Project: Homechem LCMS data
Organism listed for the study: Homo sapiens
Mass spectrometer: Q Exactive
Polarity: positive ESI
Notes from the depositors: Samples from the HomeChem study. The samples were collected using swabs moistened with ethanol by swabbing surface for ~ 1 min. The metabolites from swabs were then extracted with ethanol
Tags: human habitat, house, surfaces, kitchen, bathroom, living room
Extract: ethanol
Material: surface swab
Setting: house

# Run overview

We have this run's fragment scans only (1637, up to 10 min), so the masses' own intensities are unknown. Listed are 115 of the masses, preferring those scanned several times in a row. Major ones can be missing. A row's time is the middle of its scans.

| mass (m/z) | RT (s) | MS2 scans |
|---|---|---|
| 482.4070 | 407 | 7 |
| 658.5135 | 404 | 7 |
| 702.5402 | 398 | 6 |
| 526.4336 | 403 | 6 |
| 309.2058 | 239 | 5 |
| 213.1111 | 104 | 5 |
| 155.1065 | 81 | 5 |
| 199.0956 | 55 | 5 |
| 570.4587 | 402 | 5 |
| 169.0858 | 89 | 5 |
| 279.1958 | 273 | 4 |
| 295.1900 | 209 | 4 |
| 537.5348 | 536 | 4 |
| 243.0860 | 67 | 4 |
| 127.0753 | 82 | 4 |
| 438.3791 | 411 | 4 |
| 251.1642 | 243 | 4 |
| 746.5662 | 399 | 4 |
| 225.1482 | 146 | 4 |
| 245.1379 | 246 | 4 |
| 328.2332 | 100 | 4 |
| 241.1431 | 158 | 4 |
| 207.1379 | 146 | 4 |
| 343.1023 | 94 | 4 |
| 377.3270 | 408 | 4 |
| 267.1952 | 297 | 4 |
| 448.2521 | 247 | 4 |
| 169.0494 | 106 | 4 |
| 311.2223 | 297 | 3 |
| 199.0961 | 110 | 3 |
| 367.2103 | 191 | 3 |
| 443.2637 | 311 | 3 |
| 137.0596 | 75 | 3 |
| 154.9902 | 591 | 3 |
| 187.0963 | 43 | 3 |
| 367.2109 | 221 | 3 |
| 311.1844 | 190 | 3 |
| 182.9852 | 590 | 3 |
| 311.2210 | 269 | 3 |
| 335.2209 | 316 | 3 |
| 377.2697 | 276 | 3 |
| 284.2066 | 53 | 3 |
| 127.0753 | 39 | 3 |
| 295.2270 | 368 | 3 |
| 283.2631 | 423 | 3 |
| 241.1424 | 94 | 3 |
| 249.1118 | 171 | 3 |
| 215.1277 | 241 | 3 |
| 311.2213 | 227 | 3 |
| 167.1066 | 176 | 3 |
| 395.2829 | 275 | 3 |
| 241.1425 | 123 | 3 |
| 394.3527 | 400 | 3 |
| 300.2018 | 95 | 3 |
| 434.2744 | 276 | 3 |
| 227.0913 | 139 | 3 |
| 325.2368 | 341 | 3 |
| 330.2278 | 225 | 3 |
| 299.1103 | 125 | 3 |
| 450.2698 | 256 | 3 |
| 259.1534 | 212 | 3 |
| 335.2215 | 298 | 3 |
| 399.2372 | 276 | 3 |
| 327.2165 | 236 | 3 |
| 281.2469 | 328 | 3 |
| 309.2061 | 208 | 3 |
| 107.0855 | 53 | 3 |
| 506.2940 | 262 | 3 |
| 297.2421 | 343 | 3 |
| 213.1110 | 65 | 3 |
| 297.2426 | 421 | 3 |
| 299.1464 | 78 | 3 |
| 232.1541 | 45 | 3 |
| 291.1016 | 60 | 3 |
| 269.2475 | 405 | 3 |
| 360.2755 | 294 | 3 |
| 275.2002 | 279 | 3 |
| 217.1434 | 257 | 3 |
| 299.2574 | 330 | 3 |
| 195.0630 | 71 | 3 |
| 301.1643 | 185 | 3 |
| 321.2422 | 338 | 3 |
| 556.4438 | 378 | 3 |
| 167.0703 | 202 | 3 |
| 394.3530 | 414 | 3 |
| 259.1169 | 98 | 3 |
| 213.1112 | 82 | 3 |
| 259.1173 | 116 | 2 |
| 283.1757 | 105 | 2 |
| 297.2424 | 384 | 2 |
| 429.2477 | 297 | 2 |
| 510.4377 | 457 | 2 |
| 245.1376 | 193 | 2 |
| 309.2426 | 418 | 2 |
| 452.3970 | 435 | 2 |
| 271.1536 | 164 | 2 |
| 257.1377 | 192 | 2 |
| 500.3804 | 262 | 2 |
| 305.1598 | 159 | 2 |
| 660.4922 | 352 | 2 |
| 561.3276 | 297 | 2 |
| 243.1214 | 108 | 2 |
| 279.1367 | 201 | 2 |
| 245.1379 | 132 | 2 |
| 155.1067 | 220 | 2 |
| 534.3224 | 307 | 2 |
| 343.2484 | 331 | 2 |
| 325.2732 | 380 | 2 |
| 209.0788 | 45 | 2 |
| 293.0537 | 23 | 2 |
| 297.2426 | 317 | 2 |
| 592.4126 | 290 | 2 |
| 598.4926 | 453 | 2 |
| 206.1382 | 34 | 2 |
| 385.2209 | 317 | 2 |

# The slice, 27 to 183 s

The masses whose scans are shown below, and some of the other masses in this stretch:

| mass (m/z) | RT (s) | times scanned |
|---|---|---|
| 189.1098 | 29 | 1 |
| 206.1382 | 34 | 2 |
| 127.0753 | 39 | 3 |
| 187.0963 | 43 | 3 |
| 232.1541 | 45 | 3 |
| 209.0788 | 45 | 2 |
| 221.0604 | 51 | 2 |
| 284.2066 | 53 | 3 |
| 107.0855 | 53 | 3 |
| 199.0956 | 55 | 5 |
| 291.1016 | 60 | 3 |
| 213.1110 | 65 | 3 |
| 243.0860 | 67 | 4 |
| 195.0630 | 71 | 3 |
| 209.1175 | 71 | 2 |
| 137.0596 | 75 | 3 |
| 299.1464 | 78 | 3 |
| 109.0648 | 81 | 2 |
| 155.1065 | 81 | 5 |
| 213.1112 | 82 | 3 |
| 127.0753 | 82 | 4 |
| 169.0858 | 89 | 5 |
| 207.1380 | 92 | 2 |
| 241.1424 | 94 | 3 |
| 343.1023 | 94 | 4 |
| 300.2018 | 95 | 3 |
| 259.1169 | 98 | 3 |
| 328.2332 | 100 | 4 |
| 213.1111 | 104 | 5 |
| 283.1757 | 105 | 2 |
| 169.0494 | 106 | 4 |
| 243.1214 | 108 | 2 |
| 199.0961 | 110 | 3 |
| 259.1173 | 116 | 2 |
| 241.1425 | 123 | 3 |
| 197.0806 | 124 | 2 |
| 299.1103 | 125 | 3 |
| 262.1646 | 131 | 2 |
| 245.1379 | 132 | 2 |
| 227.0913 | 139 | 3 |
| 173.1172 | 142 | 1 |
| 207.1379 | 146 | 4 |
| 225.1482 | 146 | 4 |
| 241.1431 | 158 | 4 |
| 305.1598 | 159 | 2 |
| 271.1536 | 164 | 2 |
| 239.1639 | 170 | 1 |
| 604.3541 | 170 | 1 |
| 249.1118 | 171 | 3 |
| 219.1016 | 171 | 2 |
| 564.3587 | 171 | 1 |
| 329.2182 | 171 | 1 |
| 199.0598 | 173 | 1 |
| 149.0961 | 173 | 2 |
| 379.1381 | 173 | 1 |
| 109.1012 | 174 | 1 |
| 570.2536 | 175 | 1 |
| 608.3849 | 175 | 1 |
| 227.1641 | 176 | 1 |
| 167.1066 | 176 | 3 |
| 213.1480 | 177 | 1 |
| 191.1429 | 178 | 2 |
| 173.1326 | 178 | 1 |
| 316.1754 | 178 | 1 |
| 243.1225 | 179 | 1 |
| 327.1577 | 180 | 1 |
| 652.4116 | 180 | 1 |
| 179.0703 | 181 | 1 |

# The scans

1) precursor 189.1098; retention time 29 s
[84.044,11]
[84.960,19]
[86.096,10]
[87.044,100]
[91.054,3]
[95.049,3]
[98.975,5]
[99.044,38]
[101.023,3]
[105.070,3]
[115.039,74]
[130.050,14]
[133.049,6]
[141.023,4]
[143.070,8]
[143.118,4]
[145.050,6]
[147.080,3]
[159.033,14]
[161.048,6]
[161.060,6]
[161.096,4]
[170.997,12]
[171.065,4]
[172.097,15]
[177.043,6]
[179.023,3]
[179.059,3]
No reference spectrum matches. No formula scored well. Fragments with one fitting formula: 130.050 C5H8NO3+, 115.039 C5H7O3+, 86.096 C5H12N+.

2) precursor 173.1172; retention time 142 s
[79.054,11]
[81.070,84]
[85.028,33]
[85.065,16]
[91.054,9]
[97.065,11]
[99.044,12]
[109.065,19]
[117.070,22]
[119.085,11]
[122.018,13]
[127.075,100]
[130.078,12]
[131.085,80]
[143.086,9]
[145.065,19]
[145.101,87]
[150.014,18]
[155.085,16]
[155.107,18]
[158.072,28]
Likely formula C9H16O3 ([M+H]+, ion C9H17O3+).
Assigned peaks:
- 155.107: C9H15O2+
- 127.075: C7H11O2+
- 119.085: C9H11+
- 109.065: C7H9O+
- 99.044: C5H7O2+
- 97.065: C6H9O+
- 91.054: C7H7+
- 85.065: C5H9O+
- 85.028: C4H5O2+
- 81.070: C6H9+
- 79.054: C6H7+

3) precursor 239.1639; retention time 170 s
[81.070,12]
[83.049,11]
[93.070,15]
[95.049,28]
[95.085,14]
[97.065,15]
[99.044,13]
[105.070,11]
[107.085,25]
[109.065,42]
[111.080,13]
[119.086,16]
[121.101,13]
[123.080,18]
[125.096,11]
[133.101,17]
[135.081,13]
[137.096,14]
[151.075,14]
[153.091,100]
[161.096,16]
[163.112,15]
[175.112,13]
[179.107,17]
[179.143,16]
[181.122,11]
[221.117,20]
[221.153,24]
Composition C14H23O3+; not identified further.
Assigned peaks:
- 221.153: C14H21O2+
- 181.122: C11H17O2+
- 179.143: C12H19O+
- 179.107: C11H15O2+
- 175.112: C12H15O+
- 163.112: C11H15O+
- 161.096: C11H13O+
- 153.091: C9H13O2+
- 151.075: C9H11O2+
- 137.096: C9H13O+
- 133.101: C10H13+
- 119.086: C9H11+
- 111.080: C7H11O+
- 109.065: C7H9O+
- 107.085: C8H11+
- 105.070: C8H9+
- 99.044: C5H7O2+
- 97.065: C6H9O+
- 95.085: C7H11+
- 95.049: C6H7O+
- 93.070: C7H9+
- 83.049: C5H7O+
- 81.070: C6H9+

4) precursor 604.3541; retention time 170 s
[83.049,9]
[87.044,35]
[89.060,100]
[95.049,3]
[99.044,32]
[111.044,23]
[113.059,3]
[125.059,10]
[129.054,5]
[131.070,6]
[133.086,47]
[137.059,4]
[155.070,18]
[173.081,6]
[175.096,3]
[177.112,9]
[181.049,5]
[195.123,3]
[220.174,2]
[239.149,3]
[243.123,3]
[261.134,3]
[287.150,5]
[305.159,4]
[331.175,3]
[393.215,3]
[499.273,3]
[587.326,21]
Likely formula C26H50O14 ([M+NH4]+, ion C26H54NO14+).
Assigned peaks:
- 587.326: C26H51O14+
- 305.159: C14H25O7+
- 287.150: C14H23O6+
- 181.049: C9H9O4+
- 177.112: C8H17O4+
- 173.081: C8H13O4+
- 155.070: C8H11O3+
- 133.086: C6H13O3+
- 131.070: C6H11O3+
- 129.054: C6H9O3+
- 125.059: C7H9O2+
- 111.044: C6H7O2+
- 99.044: C5H7O2+
- 89.060: C4H9O2+
- 87.044: C4H7O2+
- 83.049: C5H7O+

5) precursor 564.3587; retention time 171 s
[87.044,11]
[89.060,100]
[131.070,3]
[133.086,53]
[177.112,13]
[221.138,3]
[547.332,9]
[M+NH4]+, C24H50O13, OCCOCCOCCOCCOCCOCCOCCOCCOCCOCCOCCOCCO, dodecaethylene glycol [level 2]. Class: Organic oxygen compounds / Organooxygen compounds.
Assigned peaks:
- 547.332: C24H51O13+
- 221.138: C10H21O5+
- 177.112: C8H17O4+
- 133.086: C6H13O3+
- 131.070: C6H11O3+
- 89.060: C4H9O2+
- 87.044: C4H7O2+

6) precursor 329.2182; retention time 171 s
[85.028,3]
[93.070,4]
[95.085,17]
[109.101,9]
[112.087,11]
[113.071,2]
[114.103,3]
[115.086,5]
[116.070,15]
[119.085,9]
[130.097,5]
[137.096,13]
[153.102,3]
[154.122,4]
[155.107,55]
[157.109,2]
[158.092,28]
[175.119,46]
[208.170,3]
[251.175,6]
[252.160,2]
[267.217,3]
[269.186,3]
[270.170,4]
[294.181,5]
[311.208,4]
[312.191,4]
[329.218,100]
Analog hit: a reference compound | CCCC=CC(=O)NC(CCCNC(=N)N)C(=O)O | [M+H]+ | delta +58.0419 | +C3H6O. Ion C15H29N4O4+, neutral C15H28N4O4. The formula is firmer than the structure.
Assigned peaks:
- 329.218: C15H29N4O4+ (precursor)
- 312.191: C15H26N3O4+
- 311.208: C15H27N4O3+
- 270.170: C14H24NO4+
- 269.186: C14H25N2O3+
- 251.175: C14H23N2O2+
- 175.119: C6H15N4O2+
- 158.092: C6H12N3O2+
- 155.107: C9H15O2+
- 137.096: C9H13O+
- 130.097: C5H12N3O+
- 116.070: C5H10NO2+
- 115.086: C5H11N2O+
- 114.103: C5H12N3+
- 113.071: C5H9N2O+
- 112.087: C5H10N3+

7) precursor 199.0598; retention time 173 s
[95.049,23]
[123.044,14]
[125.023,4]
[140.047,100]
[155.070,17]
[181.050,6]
Neutral formula C9H10O5 ([M+H]+); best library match Syringic acid, SMILES COc1cc(C(=O)O)cc(OC)c1O. (Benzene and substituted derivatives).
Assigned peaks:
- 181.050: C9H9O4+
- 155.070: C8H11O3+
- 140.047: C7H8O3+•
- 125.023: C6H5O3+
- 123.044: C7H7O2+
- 95.049: C6H7O+

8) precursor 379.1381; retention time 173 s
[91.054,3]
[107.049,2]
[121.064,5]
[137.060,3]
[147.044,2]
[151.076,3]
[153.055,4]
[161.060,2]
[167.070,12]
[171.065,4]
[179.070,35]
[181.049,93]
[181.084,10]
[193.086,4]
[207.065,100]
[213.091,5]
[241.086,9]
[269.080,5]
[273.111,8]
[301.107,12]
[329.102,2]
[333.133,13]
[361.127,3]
Composition C19H23O8+; not identified further.
Assigned peaks:
- 333.133: C18H21O6+
- 301.107: C17H17O5+
- 273.111: C16H17O4+
- 269.080: C16H13O4+
- 241.086: C15H13O3+
- 213.091: C14H13O2+
- 207.065: C11H11O4+
- 181.049: C9H9O4+
- 179.070: C10H11O3+
- 167.070: C9H11O3+
- 153.055: C8H9O3+
- 121.064: C8H9O+

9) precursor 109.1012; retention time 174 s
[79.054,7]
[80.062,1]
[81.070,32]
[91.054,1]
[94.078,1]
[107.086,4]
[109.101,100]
Composition C8H13+; not identified further.
Assigned peaks:
- 109.101: C8H13+ (precursor)
- 81.070: C6H9+
- 79.054: C6H7+

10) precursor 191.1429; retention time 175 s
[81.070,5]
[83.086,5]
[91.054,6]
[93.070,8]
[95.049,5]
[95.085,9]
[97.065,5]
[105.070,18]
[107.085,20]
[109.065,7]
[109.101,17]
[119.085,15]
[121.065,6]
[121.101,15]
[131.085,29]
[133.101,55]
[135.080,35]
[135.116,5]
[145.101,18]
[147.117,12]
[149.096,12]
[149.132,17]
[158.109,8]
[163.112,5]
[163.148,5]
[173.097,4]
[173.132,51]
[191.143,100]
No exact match. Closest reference: b-Caryophyllene oxide, C=C1CCC2OC2(C)CCC2C1CC2(C)C ([M+H]+ 221.1900), shifted by -30.0470 (-C2H6). So [M+H]+ of C13H18O. The scaffold is a hypothesis.
Assigned peaks:
- 191.143: C13H19O+ (precursor)
- 173.132: C13H17+
- 163.148: C12H19+
- 149.132: C11H17+
- 149.096: C10H13O+
- 147.117: C11H15+
- 145.101: C11H13+
- 135.116: C10H15+
- 133.101: C10H13+
- 131.085: C10H11+
- 121.065: C8H9O+
- 119.085: C9H11+
- 109.101: C8H13+
- 109.065: C7H9O+
- 107.085: C8H11+
- 105.070: C8H9+
- 97.065: C6H9O+
- 95.085: C7H11+
- 95.049: C6H7O+
- 93.070: C7H9+
- 91.054: C7H7+
- 83.086: C6H11+
- 81.070: C6H9+

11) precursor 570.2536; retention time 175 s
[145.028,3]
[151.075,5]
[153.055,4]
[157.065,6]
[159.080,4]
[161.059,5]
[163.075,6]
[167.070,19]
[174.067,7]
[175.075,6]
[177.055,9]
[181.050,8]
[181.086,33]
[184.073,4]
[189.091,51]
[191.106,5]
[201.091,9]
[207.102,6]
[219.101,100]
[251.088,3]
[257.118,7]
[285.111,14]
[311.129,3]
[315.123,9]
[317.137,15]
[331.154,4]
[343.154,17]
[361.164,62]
Likely formula C27H36O12 ([M+NH4]+, ion C27H40NO12+).
Assigned peaks:
- 361.164: C20H25O6+
- 343.154: C20H23O5+
- 331.154: C19H23O5+
- 317.137: C18H21O5+
- 315.123: C18H19O5+
- 285.111: C17H17O4+
- 257.118: C16H17O3+
- 219.101: C13H15O3+
- 207.102: C12H15O3+
- 201.091: C13H13O2+
- 191.106: C12H15O2+
- 189.091: C12H13O2+
- 181.086: C10H13O3+
- 181.050: C9H9O4+
- 177.055: C10H9O3+
- 175.075: C11H11O2+
- 167.070: C9H11O3+
- 163.075: C10H11O2+
- 161.059: C10H9O2+
- 159.080: C11H11O+
- 157.065: C11H9O+
- 151.075: C9H11O2+

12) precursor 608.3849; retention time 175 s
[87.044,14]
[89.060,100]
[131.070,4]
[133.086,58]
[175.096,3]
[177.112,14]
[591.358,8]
Tentative: HO-PEG13-OH (C26H54O14, [M+NH4]+), OCCOCCOCCOCCOCCOCCOCCOCCOCCOCCOCCOCCOCCO, or a close isomer.
Assigned peaks:
- 177.112: C8H17O4+
- 133.086: C6H13O3+
- 89.060: C4H9O2+
- 87.044: C4H7O2+

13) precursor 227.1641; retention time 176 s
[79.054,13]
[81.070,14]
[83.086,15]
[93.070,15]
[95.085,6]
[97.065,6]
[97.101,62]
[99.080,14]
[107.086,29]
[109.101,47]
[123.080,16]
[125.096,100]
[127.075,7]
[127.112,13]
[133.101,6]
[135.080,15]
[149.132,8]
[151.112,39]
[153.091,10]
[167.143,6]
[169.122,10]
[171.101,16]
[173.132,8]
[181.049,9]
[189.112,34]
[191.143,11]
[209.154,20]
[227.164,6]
Composition C13H23O3+; not identified further.
Assigned peaks:
- 227.164: C13H23O3+ (precursor)
- 209.154: C13H21O2+
- 191.143: C13H19O+
- 173.132: C13H17+
- 171.101: C9H15O3+
- 169.122: C10H17O2+
- 167.143: C11H19O+
- 153.091: C9H13O2+
- 151.112: C10H15O+
- 149.132: C11H17+
- 133.101: C10H13+
- 127.112: C8H15O+
- 127.075: C7H11O2+
- 109.101: C8H13+
- 107.086: C8H11+
- 99.080: C6H11O+
- 97.101: C7H13+
- 97.065: C6H9O+
- 95.085: C7H11+
- 93.070: C7H9+
- 83.086: C6H11+
- 81.070: C6H9+
- 79.054: C6H7+

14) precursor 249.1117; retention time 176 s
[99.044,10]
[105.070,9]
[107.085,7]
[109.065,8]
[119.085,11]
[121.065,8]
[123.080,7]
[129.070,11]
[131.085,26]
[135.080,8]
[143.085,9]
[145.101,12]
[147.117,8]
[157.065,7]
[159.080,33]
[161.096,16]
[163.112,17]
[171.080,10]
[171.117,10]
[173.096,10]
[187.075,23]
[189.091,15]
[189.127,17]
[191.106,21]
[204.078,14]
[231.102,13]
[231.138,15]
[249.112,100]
Composition C14H17O4+; not identified further.
Assigned peaks:
- 249.112: C14H17O4+ (precursor)
- 231.102: C14H15O3+
- 204.078: C12H12O3+•
- 191.106: C12H15O2+
- 189.091: C12H13O2+
- 187.075: C12H11O2+
- 173.096: C12H13O+
- 171.117: C13H15+
- 171.080: C12H11O+
- 163.112: C11H15O+
- 161.096: C11H13O+
- 159.080: C11H11O+
- 157.065: C11H9O+
- 147.117: C11H15+
- 145.101: C11H13+
- 143.085: C11H11+
- 131.085: C10H11+
- 129.070: C10H9+
- 121.065: C8H9O+
- 119.085: C9H11+
- 109.065: C7H9O+
- 107.085: C8H11+
- 105.070: C8H9+
- 99.044: C5H7O2+

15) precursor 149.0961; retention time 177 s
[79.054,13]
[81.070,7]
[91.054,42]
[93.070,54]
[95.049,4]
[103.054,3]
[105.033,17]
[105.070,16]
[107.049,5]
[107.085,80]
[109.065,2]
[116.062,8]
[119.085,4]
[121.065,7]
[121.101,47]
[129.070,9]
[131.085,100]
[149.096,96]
Composition C10H13O+; not identified further.
Assigned peaks:
- 149.096: C10H13O+ (precursor)
- 131.085: C10H11+
- 121.065: C8H9O+
- 107.085: C8H11+
- 107.049: C7H7O+
- 105.070: C8H9+
- 105.033: C7H5O+
- 95.049: C6H7O+
- 93.070: C7H9+
- 91.054: C7H7+
- 81.070: C6H9+
- 79.054: C6H7+

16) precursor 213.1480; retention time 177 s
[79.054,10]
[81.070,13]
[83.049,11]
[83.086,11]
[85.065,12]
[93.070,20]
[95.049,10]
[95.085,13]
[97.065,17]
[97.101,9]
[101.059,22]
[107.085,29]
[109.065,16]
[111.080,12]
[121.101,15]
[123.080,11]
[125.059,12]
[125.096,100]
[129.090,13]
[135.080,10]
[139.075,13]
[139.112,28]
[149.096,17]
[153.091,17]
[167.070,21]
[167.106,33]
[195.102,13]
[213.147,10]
Composition C12H21O3+; not identified further.
Assigned peaks:
- 213.147: C12H21O3+ (precursor)
- 167.106: C10H15O2+
- 153.091: C9H13O2+
- 149.096: C10H13O+
- 139.112: C9H15O+
- 139.075: C8H11O2+
- 129.090: C7H13O2+
- 125.059: C7H9O2+
- 111.080: C7H11O+
- 109.065: C7H9O+
- 107.085: C8H11+
- 101.059: C5H9O2+
- 97.101: C7H13+
- 97.065: C6H9O+
- 95.085: C7H11+
- 95.049: C6H7O+
- 93.070: C7H9+
- 85.065: C5H9O+
- 83.086: C6H11+
- 83.049: C5H7O+
- 81.070: C6H9+
- 79.054: C6H7+

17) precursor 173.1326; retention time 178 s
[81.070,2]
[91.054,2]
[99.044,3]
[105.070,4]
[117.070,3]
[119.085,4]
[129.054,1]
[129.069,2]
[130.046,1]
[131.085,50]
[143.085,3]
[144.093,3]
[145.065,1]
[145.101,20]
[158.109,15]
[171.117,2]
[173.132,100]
Comes out with scan 10, and together they fit one molecule, C13H18O, as [M+H]+ there and [M+H-H2O]+ here. That would make the ion C13H17+.
Assigned peaks:
- 173.132: C13H17+ (precursor)
- 158.109: C12H14+•
- 145.101: C11H13+
- 143.085: C11H11+
- 131.085: C10H11+
- 119.085: C9H11+
- 117.070: C9H9+
- 105.070: C8H9+

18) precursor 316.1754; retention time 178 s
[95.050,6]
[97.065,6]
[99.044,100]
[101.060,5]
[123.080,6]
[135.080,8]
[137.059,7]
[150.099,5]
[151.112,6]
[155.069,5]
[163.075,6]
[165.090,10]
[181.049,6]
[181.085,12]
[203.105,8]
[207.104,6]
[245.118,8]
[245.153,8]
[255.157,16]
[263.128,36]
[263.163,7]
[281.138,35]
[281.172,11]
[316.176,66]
Likely formula C15H22O6 ([M+NH4]+, ion C15H26NO6+).
Assigned peaks:
- 316.176: C15H26NO6+ (precursor)
- 281.138: C15H21O5+
- 263.128: C15H19O4+
- 245.118: C15H17O3+
- 181.085: C10H13O3+
- 165.090: C10H13O2+
- 163.075: C10H11O2+
- 151.112: C10H15O+
- 137.059: C8H9O2+
- 101.060: C5H9O2+
- 99.044: C5H7O2+
- 97.065: C6H9O+
- 95.050: C6H7O+

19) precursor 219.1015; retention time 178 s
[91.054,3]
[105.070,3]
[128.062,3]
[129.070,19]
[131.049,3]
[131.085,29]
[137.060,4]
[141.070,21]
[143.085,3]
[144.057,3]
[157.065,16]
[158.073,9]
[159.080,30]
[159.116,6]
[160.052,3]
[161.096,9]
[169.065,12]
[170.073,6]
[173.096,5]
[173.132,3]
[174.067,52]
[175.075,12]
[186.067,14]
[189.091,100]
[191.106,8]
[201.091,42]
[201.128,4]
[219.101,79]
Composition C13H15O3+; not identified further.
Assigned peaks:
- 219.101: C13H15O3+ (precursor)
- 201.091: C13H13O2+
- 191.106: C12H15O2+
- 189.091: C12H13O2+
- 186.067: C12H10O2+•
- 175.075: C11H11O2+
- 174.067: C11H10O2+•
- 173.096: C12H13O+
- 169.065: C12H9O+
- 161.096: C11H13O+
- 159.080: C11H11O+
- 157.065: C11H9O+
- 141.070: C11H9+
- 137.060: C8H9O2+
- 131.085: C10H11+
- 129.070: C10H9+

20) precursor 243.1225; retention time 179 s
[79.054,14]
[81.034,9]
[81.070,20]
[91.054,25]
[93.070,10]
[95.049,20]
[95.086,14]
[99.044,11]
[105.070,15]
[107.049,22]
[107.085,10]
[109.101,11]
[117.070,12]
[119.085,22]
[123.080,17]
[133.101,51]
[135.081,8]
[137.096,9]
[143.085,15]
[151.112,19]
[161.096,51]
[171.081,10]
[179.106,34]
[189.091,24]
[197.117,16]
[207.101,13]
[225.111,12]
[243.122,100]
Composition C12H19O5+; not identified further.
Assigned peaks:
- 243.122: C12H19O5+ (precursor)
- 225.111: C12H17O4+
- 207.101: C12H15O3+
- 197.117: C11H17O3+
- 189.091: C12H13O2+
- 179.106: C11H15O2+
- 171.081: C12H11O+
- 161.096: C11H13O+
- 151.112: C10H15O+
- 143.085: C11H11+
- 137.096: C9H13O+
- 133.101: C10H13+
- 119.085: C9H11+
- 117.070: C9H9+
- 109.101: C8H13+
- 107.085: C8H11+
- 107.049: C7H7O+
- 105.070: C8H9+
- 99.044: C5H7O2+
- 95.086: C7H11+
- 95.049: C6H7O+
- 93.070: C7H9+
- 91.054: C7H7+
- 81.070: C6H9+
- 81.034: C5H5O+
- 79.054: C6H7+

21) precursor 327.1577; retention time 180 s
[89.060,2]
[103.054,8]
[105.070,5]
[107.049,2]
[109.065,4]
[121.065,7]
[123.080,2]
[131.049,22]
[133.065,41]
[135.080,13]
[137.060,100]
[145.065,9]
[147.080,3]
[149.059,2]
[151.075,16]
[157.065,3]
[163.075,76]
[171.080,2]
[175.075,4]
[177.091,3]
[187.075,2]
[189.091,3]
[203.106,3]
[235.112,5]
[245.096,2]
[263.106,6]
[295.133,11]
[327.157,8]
Composition C20H23O4+; not identified further.
Assigned peaks:
- 327.157: C20H23O4+ (precursor)
- 295.133: C19H19O3+
- 263.106: C18H15O2+
- 235.112: C17H15O+
- 175.075: C11H11O2+
- 163.075: C10H11O2+
- 151.075: C9H11O2+
- 145.065: C10H9O+
- 137.060: C8H9O2+
- 133.065: C9H9O+
- 131.049: C9H7O+
- 121.065: C8H9O+
- 105.070: C8H9+
- 103.054: C8H7+

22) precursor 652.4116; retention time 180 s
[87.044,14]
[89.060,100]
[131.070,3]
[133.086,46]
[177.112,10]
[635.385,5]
C28H58O15, [M+NH4]+: HO-PEG14-OH or an isomer (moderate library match). C(COCCOCCOCCO)OCCOCCOCCOCCOCCOCCOCCOCCOCCOCCO.
Assigned peaks:
- 635.385: C28H59O15+
- 177.112: C8H17O4+
- 133.086: C6H13O3+
- 131.070: C6H11O3+
- 89.060: C4H9O2+
- 87.044: C4H7O2+

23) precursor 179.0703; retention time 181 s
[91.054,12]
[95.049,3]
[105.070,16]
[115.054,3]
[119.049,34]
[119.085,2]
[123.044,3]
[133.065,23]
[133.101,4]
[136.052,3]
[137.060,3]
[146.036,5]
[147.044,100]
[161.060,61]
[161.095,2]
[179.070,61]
C10H10O3, seen as [M+H]+. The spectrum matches Coniferyl aldehyde, COc1cc(C=CC=O)ccc1O (MSI level 2). Isomers are not excluded.
Assigned peaks:
- 179.070: C10H11O3+ (precursor)
- 161.060: C10H9O2+
- 147.044: C9H7O2+ coumaroyl acylium
- 137.060: C8H9O2+
- 133.065: C9H9O+
- 123.044: C7H7O2+
- 119.049: C8H7O+
- 115.054: C9H7+
- 105.070: C8H9+
- 95.049: C6H7O+
- 91.054: C7H7+ benzyl/tropylium

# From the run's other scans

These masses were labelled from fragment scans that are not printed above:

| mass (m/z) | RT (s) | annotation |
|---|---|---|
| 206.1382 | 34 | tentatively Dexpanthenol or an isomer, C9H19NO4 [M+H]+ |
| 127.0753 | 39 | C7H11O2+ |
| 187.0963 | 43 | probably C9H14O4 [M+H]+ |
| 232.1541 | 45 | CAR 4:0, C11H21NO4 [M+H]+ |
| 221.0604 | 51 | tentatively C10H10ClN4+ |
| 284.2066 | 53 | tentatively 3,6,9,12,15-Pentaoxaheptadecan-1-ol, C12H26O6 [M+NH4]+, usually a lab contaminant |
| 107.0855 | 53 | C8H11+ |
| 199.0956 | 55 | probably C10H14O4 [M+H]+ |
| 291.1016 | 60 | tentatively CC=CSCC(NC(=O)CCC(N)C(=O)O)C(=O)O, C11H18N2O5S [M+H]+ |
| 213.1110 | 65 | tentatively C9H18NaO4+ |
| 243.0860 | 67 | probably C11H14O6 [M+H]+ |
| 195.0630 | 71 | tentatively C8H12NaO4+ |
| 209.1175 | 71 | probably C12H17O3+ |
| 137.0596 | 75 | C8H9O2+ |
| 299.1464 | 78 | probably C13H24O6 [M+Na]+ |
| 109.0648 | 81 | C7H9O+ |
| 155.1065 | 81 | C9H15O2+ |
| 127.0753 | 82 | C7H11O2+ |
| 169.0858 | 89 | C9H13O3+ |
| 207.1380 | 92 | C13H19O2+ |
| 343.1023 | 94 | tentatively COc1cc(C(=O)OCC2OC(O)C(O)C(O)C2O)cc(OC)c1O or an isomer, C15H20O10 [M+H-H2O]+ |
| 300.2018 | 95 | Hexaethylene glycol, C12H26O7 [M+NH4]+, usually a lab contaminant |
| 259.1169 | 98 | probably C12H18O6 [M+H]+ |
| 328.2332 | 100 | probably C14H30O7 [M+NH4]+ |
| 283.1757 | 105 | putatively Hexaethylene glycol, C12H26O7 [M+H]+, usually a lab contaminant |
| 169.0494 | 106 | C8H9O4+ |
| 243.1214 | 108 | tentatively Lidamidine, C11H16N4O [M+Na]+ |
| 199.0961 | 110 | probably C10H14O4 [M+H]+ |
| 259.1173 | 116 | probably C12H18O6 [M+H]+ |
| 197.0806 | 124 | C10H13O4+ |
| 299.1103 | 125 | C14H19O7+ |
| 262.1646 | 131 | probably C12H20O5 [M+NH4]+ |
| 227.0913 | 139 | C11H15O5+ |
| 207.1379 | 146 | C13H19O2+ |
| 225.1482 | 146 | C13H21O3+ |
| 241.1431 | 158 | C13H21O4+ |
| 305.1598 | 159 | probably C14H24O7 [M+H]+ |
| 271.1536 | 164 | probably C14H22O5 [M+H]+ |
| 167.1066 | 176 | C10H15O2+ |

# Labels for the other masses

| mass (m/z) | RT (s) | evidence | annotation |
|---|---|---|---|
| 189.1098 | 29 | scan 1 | unknown |
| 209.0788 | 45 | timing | probably [M+Na]+ of the molecule that gives 187.0963 (C9H14O4) |
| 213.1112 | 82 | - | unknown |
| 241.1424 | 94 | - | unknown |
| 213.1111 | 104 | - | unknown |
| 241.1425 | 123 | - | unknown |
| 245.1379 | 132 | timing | probably [M+H]+ of the molecule that gives 262.1646 (C12H20O5) |
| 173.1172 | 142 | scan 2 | probably C9H16O3 [M+H]+ |
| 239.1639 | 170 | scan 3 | C14H23O3+ |
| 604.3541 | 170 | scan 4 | probably C26H50O14 [M+NH4]+ |
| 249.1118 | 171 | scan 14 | C14H17O4+ |
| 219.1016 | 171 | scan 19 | C13H15O3+ |
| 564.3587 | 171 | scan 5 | putatively dodecaethylene glycol, C24H50O13 [M+NH4]+, usually a lab contaminant |
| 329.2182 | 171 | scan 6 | probably C15H28N4O4 [M+H]+ |
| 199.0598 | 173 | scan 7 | putatively Syringic acid, C9H10O5 [M+H]+ |
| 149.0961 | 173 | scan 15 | C10H13O+ |
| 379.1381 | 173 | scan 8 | C19H23O8+ |
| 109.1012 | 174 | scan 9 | C8H13+ |
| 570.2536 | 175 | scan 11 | probably C27H36O12 [M+NH4]+ |
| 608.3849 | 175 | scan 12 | tentatively HO-PEG13-OH or an isomer, C26H54O14 [M+NH4]+, usually a lab contaminant |
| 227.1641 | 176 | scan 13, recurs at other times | C13H23O3+ (perhaps background, or a peak's tail) |
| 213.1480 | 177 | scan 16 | C12H21O3+ |
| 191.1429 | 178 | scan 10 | probably C13H18O [M+H]+ |
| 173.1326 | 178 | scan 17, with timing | probably [M+H-H2O]+ of the molecule that gives 191.1429 (C13H18O) |
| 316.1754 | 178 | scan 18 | probably C15H22O6 [M+NH4]+ |
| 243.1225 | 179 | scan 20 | C12H19O5+ |
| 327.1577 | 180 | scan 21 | C20H23O4+ |
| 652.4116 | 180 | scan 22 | tentatively HO-PEG14-OH or an isomer, C28H58O15 [M+NH4]+, usually a lab contaminant |
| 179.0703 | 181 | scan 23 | putatively Coniferyl aldehyde, C10H10O3 [M+H]+ |

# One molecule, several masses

- At 43 s, 2 masses probably come from one molecule, C9H14O4: 187.0963 [M+H]+ and 209.0788 [M+Na]+.
- At 131 s, 2 masses probably come from one molecule, C12H20O5: 262.1646 [M+NH4]+ and 245.1379 [M+H]+.
- At 178 s, 2 masses probably come from one molecule, C13H18O: 191.1429 [M+H]+ and 173.1326 [M+H-H2O]+.